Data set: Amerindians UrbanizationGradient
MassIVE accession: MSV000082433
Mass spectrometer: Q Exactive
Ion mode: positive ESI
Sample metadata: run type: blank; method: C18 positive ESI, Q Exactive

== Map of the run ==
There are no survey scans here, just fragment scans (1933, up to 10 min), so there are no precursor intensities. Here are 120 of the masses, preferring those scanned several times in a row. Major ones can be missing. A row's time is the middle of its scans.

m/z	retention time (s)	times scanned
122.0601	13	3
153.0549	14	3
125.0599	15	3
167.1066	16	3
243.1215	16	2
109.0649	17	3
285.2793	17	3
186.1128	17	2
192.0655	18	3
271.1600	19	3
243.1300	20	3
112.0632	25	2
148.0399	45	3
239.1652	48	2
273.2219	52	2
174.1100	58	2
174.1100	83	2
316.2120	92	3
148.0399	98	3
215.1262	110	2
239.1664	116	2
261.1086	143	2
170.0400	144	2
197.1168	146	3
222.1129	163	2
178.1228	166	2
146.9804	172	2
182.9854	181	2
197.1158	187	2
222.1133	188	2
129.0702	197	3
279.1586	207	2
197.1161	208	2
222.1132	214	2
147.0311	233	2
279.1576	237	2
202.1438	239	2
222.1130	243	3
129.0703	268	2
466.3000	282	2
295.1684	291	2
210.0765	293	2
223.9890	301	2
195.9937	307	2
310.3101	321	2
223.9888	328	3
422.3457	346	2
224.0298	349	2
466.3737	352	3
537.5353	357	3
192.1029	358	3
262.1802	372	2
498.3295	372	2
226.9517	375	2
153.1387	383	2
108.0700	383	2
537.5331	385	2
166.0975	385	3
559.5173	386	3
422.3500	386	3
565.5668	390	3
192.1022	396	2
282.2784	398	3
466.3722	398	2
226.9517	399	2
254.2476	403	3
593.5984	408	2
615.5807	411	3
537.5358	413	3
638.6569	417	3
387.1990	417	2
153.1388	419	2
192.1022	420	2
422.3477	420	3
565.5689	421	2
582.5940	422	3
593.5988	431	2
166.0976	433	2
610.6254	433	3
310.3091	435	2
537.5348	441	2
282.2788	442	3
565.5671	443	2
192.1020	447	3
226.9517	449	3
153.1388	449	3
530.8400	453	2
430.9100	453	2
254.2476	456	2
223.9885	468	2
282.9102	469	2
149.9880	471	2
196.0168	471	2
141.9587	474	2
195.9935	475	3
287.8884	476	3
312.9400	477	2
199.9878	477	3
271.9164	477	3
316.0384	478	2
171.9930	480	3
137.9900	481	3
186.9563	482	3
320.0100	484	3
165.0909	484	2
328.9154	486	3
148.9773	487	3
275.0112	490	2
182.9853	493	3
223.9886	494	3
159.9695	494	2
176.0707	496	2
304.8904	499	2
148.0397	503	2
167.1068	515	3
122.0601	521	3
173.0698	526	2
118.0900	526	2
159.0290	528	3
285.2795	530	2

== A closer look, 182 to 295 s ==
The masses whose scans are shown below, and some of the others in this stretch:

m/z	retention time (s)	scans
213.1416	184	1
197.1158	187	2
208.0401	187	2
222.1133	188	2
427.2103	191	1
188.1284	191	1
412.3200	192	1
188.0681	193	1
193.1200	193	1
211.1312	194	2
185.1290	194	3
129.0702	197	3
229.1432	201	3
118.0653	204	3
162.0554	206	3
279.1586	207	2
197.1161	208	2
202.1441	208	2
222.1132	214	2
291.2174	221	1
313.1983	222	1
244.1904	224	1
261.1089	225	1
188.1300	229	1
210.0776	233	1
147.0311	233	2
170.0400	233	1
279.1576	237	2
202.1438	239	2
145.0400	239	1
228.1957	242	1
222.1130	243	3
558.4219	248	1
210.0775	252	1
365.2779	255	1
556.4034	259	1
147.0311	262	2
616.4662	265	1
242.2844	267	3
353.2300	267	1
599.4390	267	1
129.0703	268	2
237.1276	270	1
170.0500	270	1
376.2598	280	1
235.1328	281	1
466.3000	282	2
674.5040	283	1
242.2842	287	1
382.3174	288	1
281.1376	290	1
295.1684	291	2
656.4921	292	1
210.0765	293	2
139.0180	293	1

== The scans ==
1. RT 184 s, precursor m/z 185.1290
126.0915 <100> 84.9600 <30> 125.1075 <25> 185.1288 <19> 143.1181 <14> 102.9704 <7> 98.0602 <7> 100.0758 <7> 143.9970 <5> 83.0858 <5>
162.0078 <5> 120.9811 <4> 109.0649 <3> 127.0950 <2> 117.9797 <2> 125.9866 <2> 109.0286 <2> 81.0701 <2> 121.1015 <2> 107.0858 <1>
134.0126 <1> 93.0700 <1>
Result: Likely formula C9H16N2O2 ([M+H]+, ion C9H17N2O2+). Estimated probability 0.87.
Ranked candidates for C9H16N2O2 [M+H]+:
- N-[3-(2-oxopyrrolidin-1-yl)propyl]acetamide, CC(=O)NCCCN1CCCC1=O (0.51)
- none of these (0.49)
Assigned peaks:
- 185.1288 C9H17N2O2+ (precursor)
- 143.1181 C7H15N2O+ loss of C2H2O
- 126.0915 C7H12NO+ loss of C2H5NO
- 125.1075 C7H13N2+ loss of C2H4O2
- 100.0758 C5H10NO+ loss of C4H7NO
- 98.0602 C5H8NO+ loss of C4H9NO
- 83.0858 C6H11+

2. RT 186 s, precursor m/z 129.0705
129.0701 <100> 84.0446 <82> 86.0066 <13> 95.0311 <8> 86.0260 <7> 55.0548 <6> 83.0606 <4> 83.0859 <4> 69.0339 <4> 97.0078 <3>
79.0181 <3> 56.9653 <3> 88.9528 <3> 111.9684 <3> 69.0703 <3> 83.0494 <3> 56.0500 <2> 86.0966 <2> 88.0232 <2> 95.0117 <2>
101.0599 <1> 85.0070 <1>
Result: Tentative composition C10H9+.

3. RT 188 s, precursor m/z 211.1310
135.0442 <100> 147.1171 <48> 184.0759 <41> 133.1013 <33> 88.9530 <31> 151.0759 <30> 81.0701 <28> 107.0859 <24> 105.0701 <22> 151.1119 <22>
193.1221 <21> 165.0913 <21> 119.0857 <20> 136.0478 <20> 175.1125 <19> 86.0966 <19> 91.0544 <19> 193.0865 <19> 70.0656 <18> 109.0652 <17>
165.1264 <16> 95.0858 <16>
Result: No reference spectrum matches. No confident formula. Neutral losses: CH2O2 to 165.1264. Low-mass fragments fit 86.0966 C5H12N+.

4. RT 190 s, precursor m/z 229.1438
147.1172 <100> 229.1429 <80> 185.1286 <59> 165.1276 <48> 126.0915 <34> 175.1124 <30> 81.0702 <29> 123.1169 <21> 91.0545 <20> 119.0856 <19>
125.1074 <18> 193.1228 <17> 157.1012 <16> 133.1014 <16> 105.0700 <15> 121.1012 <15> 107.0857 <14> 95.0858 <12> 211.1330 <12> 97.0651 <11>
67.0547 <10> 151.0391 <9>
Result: A weak lead: FA 12:2;O2, C12H20O4, [M+H]+. Estimated probability 0.53.
Assigned peaks:
- 229.1429 C12H21O4+ (precursor)
- 211.1330 C12H19O3+ loss of H2O
- 193.1228 C12H17O2+ loss of 2 H2O
- 175.1124 C12H15O+ loss of 3 H2O
- 165.1276 C11H17O+ loss of CH2O2 + H2O
- 157.1012 C12H13+
- 147.1172 C11H15+
- 133.1014 C10H13+
- 123.1169 C9H15+
- 121.1012 C9H13+
- 119.0856 C9H11+
- 107.0857 C8H11+
- 105.0700 C8H9+
- 97.0651 C6H9O+
- 95.0858 C7H11+
- 91.0545 C7H7+
- 81.0702 C6H9+
- 67.0547 C5H7+

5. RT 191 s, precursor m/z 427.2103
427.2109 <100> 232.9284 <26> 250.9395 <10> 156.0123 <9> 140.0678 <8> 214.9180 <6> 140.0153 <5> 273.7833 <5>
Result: Tentative composition C20H36KO7+. This ion alone may not settle the call.

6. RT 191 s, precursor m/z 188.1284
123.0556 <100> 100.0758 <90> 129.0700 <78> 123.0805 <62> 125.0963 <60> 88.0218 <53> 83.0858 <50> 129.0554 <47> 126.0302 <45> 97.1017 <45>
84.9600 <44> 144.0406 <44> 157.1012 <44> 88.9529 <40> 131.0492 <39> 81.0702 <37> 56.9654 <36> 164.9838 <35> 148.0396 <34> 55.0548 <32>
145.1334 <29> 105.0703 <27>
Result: Tentative composition C9H18NO3+. Some main peaks are unassigned, so the spectrum may be mixed.

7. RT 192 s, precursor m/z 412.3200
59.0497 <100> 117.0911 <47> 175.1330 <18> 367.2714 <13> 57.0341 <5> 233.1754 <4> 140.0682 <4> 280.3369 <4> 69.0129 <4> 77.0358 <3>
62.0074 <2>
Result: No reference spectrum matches. No confident formula. Low-mass fragments fit 59.0497 C3H7O+, 57.0341 C3H5O+.

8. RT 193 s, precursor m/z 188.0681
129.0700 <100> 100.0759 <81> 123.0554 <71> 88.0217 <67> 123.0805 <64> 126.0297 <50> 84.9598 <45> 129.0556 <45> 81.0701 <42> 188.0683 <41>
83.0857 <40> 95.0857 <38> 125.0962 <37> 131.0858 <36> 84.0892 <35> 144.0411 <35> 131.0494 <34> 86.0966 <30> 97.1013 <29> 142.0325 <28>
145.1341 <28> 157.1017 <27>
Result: Tentative composition C9H11NNaO2+. Some main peaks are unassigned, so the spectrum may be mixed.

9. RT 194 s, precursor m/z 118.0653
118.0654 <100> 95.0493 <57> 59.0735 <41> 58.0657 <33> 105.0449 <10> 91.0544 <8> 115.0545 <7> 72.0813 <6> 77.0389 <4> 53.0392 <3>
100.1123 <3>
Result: Ion formula C8H8N+; adduct and structure open.

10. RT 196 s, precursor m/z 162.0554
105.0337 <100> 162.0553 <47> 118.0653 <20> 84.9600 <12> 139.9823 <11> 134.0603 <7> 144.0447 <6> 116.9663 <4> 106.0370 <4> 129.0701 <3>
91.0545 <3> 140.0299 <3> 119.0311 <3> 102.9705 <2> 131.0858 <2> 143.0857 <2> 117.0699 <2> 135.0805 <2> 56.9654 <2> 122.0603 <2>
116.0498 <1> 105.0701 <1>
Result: Tentative composition C9H8NO2+. A better scan would help confirm this. Estimated probability 0.88.
Ranked candidates:
- Hippuric acid, O=C(O)CNC(=O)c1ccccc1 as [M+H-H2O]+ (0.24)
- 2-phenyloxazol-5(4H)-one, O=C1CN=C(c2ccccc2)O1 as [M+H]+ (0.03)
- none of these (0.73)
Assigned peaks:
- 162.0553 C9H8NO2+ (precursor)
- 144.0447 C9H6NO+ loss of H2O
- 134.0603 C8H8NO+ loss of CO
- 118.0653 C8H8N+ loss of CO2
- 105.0337 C7H5O+ loss of C2H3NO

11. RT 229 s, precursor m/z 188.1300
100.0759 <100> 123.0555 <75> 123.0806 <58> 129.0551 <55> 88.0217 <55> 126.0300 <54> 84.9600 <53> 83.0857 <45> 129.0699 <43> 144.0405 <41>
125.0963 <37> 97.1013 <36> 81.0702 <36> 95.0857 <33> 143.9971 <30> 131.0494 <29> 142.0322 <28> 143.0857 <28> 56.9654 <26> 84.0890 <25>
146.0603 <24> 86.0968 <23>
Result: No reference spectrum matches. No confident formula. Low-mass fragments fit 143.0857 C11H11+, 129.0699 C10H9+, 129.0551 C6H9O3+, 125.0963 C8H13O+, 100.0759 C5H10NO+, 97.1013 C7H13+, 95.0857 C7H11+, 86.0968 C5H12N+, 83.0857 C6H11+, 81.0702 C6H9+.

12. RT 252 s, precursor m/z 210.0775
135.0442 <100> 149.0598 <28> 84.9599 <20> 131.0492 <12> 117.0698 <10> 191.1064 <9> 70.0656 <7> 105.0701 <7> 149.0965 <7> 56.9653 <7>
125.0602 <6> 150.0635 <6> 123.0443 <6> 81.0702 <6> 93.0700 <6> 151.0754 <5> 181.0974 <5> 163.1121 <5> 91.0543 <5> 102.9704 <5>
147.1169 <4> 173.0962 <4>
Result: Ion formula C10H12NO4+; adduct and structure open. Estimated probability 0.97.
Assigned peaks:
- 151.0754 C9H11O2+ loss of CHNO2
- 149.0598 C9H9O2+ loss of CH3NO2
- 135.0442 C8H7O2+ loss of C2H5NO2
- 131.0492 C9H7O+ loss of CH5NO3
- 125.0602 C7H9O2+ loss of C3H3NO2
- 123.0443 C7H7O2+ loss of C3H5NO2
- 117.0698 C9H9+ loss of CH3NO4
- 105.0701 C8H9+
- 93.0700 C7H9+
- 91.0543 C7H7+
- 81.0702 C6H9+
- 70.0656 C4H8N+

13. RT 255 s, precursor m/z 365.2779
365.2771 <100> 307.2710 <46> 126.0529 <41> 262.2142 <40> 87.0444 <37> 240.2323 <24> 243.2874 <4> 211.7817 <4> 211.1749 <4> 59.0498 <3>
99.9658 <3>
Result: [M+Na]+ of C19H38N2O3: Lauramidopropyl betaine, CCCCCCCCCCCC(=O)NCCC[N+](C)(C)CC(=O)[O-], or an isomer much like it. Estimated probability 0.91.
Assigned peaks:
- 365.2771 C19H38N2NaO3+ (precursor)
- 307.2710 C17H36N2NaO+ loss of C2H2O2
- 262.2142 C15H29NNaO+
- 240.2323 C15H30NO+
- 126.0529 C4H9NNaO2+
- 87.0444 C4H7O2+
- 59.0498 C3H7O+

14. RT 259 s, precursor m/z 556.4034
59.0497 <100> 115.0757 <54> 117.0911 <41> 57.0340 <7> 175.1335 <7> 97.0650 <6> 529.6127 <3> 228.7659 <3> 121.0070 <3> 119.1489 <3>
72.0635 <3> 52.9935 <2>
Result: Likely formula C27H54O10 ([M+NH4]+, ion C27H58NO10+). Estimated probability 0.95.
Ranked candidates for C27H54O10 [M+NH4]+:
- CC(O)COC(C)COC(C)COC(C)COC(C)COC(C)COC(C)COC(C)COCC1CO1 (in silico) (0.11)
- CC(CO)OCC(C)OCC(C)OCC(C)OCC(C)OCC(C)OCC(C)OCC(C)OCC1CO1 (in silico) (0.03)
- none of these (0.86)
Assigned peaks:
- 175.1335 C9H19O3+
- 117.0911 C6H13O2+
- 115.0757 C6H11O2+
- 97.0650 C6H9O+
- 59.0497 C3H7O+
- 57.0340 C3H5O+

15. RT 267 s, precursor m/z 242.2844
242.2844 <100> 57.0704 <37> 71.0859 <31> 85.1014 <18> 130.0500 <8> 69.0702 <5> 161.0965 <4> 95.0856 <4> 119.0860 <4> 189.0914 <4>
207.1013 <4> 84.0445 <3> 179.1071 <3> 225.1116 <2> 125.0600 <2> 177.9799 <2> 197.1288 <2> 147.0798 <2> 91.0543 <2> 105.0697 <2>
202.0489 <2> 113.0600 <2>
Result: Ion formula C16H36N+; adduct and structure open. Estimated probability 1.00.
Assigned peaks:
- 242.2844 C16H36N+ (precursor)
- 85.1014 C6H13+
- 71.0859 C5H11+
- 69.0702 C5H9+
- 57.0704 C4H9+

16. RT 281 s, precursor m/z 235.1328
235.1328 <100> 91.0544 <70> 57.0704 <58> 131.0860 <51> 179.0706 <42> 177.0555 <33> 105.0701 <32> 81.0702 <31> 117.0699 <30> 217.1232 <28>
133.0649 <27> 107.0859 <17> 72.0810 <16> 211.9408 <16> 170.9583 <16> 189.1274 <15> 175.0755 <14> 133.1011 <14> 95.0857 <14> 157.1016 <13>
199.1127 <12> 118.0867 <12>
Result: Ion formula C14H19O3+; adduct and structure open. Estimated probability 1.00.
Assigned peaks:
- 235.1328 C14H19O3+ (precursor)
- 217.1232 C14H17O2+ loss of H2O
- 199.1127 C14H15O+ loss of 2 H2O
- 189.1274 C13H17O+ loss of CH2O2
- 179.0706 C10H11O3+ loss of C4H8
- 177.0555 C10H9O3+ loss of C4H10
- 175.0755 C11H11O2+ loss of C3H8O
- 157.1016 C12H13+ loss of C2H6O3
- 133.1011 C10H13+
- 133.0649 C9H9O+
- 131.0860 C10H11+
- 117.0699 C9H9+
- 107.0859 C8H11+
- 105.0701 C8H9+
- 95.0857 C7H11+
- 91.0544 C7H7+
- 81.0702 C6H9+
- 57.0704 C4H9+

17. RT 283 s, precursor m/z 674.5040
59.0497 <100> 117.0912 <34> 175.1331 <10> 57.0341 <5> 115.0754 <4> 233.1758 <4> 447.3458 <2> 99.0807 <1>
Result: C33H68O12, seen as [M+NH4]+; assigned to PPG (11), CC(O)COC(C)COC(C)COC(C)COC(C)COC(C)COC(C)COC(C)COC(C)COC(C)COC(C)CO. Estimated probability 0.94.
Ranked candidates for C33H68O12 [M+NH4]+:
- PPG (11), CC(O)COC(C)COC(C)COC(C)COC(C)COC(C)COC(C)COC(C)COC(C)COC(C)COC(C)CO (0.94)
- none of these (0.06)
Assigned peaks:
- 233.1758 C12H25O4+
- 175.1331 C9H19O3+
- 117.0912 C6H13O2+
- 115.0754 C6H11O2+
- 59.0497 C3H7O+
- 57.0341 C3H5O+

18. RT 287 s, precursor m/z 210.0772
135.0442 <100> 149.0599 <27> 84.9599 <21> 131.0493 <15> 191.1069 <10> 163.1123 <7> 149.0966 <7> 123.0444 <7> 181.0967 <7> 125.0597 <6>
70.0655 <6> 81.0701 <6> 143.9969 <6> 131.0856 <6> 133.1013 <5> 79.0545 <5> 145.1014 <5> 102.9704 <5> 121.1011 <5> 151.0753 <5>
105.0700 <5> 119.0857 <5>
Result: Ion formula C10H12NO4+; adduct and structure open. Estimated probability 0.97.
Assigned peaks:
- 151.0753 C9H11O2+ loss of CHNO2
- 149.0599 C9H9O2+ loss of CH3NO2
- 135.0442 C8H7O2+ loss of C2H5NO2
- 131.0493 C9H7O+ loss of CH5NO3
- 125.0597 C7H9O2+ loss of C3H3NO2
- 123.0444 C7H7O2+ loss of C3H5NO2
- 119.0857 C9H11+ loss of CHNO4
- 105.0700 C8H9+
- 81.0701 C6H9+
- 79.0545 C6H7+
- 70.0655 C4H8N+

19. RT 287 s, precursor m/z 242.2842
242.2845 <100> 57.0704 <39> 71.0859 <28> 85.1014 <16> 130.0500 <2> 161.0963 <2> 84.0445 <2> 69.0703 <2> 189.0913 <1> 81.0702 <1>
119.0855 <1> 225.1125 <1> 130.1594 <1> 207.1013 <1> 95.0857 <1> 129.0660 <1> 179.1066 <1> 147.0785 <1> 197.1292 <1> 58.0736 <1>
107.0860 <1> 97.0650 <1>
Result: Ion formula C16H36N+; adduct and structure open. Estimated probability 1.00.
Assigned peaks:
- 242.2845 C16H36N+ (precursor)
- 85.1014 C6H13+
- 71.0859 C5H11+
- 69.0703 C5H9+
- 57.0704 C4H9+

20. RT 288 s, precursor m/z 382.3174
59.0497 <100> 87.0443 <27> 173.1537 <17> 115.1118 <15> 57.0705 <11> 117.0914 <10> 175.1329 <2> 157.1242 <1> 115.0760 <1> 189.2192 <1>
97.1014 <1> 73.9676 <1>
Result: Likely formula C19H40O6 ([M+NH4]+, ion C19H44NO6+). Estimated probability 0.96.
Ranked candidates for C19H40O6 [M+NH4]+:
- 5,8,11,14-tetramethyl-4,7,10,13,16-pentaoxaicosan-2-ol, CCCCOCC(C)OCC(C)OCC(C)OCC(C)OCC(C)O (0.21)
- CCCCOC(C)COC(C)COC(C)COC(C)COC(C)CO (0.10)
- CC(C)COC(C)COC(C)COC(C)COC(C)COC(C)CO (0.06)
- none of these (0.63)
Assigned peaks:
- 173.1537 C10H21O2+
- 117.0914 C6H13O2+
- 115.1118 C7H15O+
- 87.0443 C4H7O2+
- 59.0497 C3H7O+
- 57.0705 C4H9+

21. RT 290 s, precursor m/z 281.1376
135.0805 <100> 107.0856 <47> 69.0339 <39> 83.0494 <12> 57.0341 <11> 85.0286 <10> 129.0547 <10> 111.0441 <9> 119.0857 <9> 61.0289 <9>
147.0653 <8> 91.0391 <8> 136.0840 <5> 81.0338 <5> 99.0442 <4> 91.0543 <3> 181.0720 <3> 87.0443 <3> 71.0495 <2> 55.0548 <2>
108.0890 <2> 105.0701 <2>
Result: Ion formula C15H21O5+; adduct and structure open. Estimated probability 1.00.
Ranked candidates for C15H22O6 [M+H-H2O]+:
- Cc1ccc(C2OC(CO)C(O)C(C(O)CO)O2)cc1C (0.27)
- Cc1ccc(C2OCC(O)C(C(O)C(O)CO)O2)cc1C (0.09)
- Cc1ccc(C2OCC(O)C(C(O)C(O)CO)O2)c(C)c1 (0.07)
- none of these (0.57)
Assigned peaks:
- 147.0653 C6H11O4+
- 135.0805 C9H11O+
- 129.0547 C6H9O3+
- 119.0857 C9H11+
- 111.0441 C6H7O2+
- 107.0856 C8H11+
- 91.0391 C3H7O3+
- 85.0286 C4H5O2+
- 83.0494 C5H7O+
- 81.0338 C5H5O+
- 69.0339 C4H5O+
- 61.0289 C2H5O2+
- 57.0341 C3H5O+

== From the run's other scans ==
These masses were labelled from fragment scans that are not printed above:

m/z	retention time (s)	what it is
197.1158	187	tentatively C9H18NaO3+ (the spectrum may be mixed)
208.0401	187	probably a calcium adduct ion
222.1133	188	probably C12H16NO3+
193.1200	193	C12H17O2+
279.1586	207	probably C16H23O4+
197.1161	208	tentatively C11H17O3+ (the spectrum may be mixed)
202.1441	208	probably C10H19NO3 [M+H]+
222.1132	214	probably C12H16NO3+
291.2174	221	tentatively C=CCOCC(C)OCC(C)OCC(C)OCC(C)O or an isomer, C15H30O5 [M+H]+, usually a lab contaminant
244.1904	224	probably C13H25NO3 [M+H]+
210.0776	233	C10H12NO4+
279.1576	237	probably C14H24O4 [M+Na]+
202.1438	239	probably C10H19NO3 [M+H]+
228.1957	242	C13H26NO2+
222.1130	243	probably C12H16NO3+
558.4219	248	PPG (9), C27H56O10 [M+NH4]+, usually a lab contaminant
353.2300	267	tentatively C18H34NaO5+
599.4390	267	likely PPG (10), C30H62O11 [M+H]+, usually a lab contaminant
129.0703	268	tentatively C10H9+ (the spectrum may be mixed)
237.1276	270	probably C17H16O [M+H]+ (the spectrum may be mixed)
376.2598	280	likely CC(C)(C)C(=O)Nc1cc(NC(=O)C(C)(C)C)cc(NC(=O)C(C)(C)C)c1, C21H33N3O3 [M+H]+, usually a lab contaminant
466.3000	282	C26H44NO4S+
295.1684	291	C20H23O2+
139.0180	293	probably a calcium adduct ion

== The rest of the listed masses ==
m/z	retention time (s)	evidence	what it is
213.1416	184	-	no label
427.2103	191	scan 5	tentatively C20H36KO7+
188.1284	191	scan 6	tentatively C9H18NO3+ (the spectrum may be mixed)
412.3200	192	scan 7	no label
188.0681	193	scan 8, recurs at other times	tentatively C9H11NNaO2+ (the spectrum may be mixed) (perhaps background, or a peak's tail)
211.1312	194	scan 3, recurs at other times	no label (perhaps background, or a peak's tail)
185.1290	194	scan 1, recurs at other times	probably C9H16N2O2 [M+H]+ (perhaps background, or a peak's tail)
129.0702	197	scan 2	tentatively C10H9+
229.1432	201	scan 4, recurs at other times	tentatively FA 12:2;O2, C12H20O4 [M+H]+ (perhaps background, or a peak's tail)
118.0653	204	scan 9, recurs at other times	probably C8H8N+ (perhaps background, or a peak's tail)
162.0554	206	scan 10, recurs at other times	tentatively C9H8NO2+ (perhaps background, or a peak's tail)
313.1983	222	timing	probably [M+Na]+ of the molecule that gives 291.2174 (tentatively C=CCOCC(C)OCC(C)OCC(C)OCC(C)O or an isomer), usually a lab contaminant
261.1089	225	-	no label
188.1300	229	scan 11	no label
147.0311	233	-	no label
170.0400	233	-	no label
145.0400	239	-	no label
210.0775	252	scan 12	C10H12NO4+
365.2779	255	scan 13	Lauramidopropyl betaine or an isomer, C19H38N2O3 [M+Na]+, usually a lab contaminant
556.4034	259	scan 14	probably C27H54O10 [M+NH4]+
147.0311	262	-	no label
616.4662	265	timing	probably [M+NH4]+ of the molecule that gives 599.4390 (likely PPG (10)), usually a lab contaminant
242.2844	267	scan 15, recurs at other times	C16H36N+ (perhaps background, or a peak's tail)
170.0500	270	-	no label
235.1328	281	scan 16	C14H19O3+
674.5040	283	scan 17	PPG (11), C33H68O12 [M+NH4]+, usually a lab contaminant
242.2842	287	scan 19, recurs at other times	C16H36N+ (perhaps background, or a peak's tail)
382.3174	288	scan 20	probably C19H40O6 [M+NH4]+
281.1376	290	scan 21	C15H21O5+
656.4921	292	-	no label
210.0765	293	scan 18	C10H12NO4+

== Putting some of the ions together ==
- At 221 s, 2 masses probably come from one molecule, tentatively C=CCOCC(C)OCC(C)OCC(C)OCC(C)O or an isomer (C15H30O5), usually a lab contaminant: 291.2174 [M+H]+ and 313.1983 [M+Na]+.
- At 267 s, 2 masses probably come from one molecule, likely PPG (10) (C30H62O11), usually a lab contaminant: 599.4390 [M+H]+ and 616.4662 [M+NH4]+.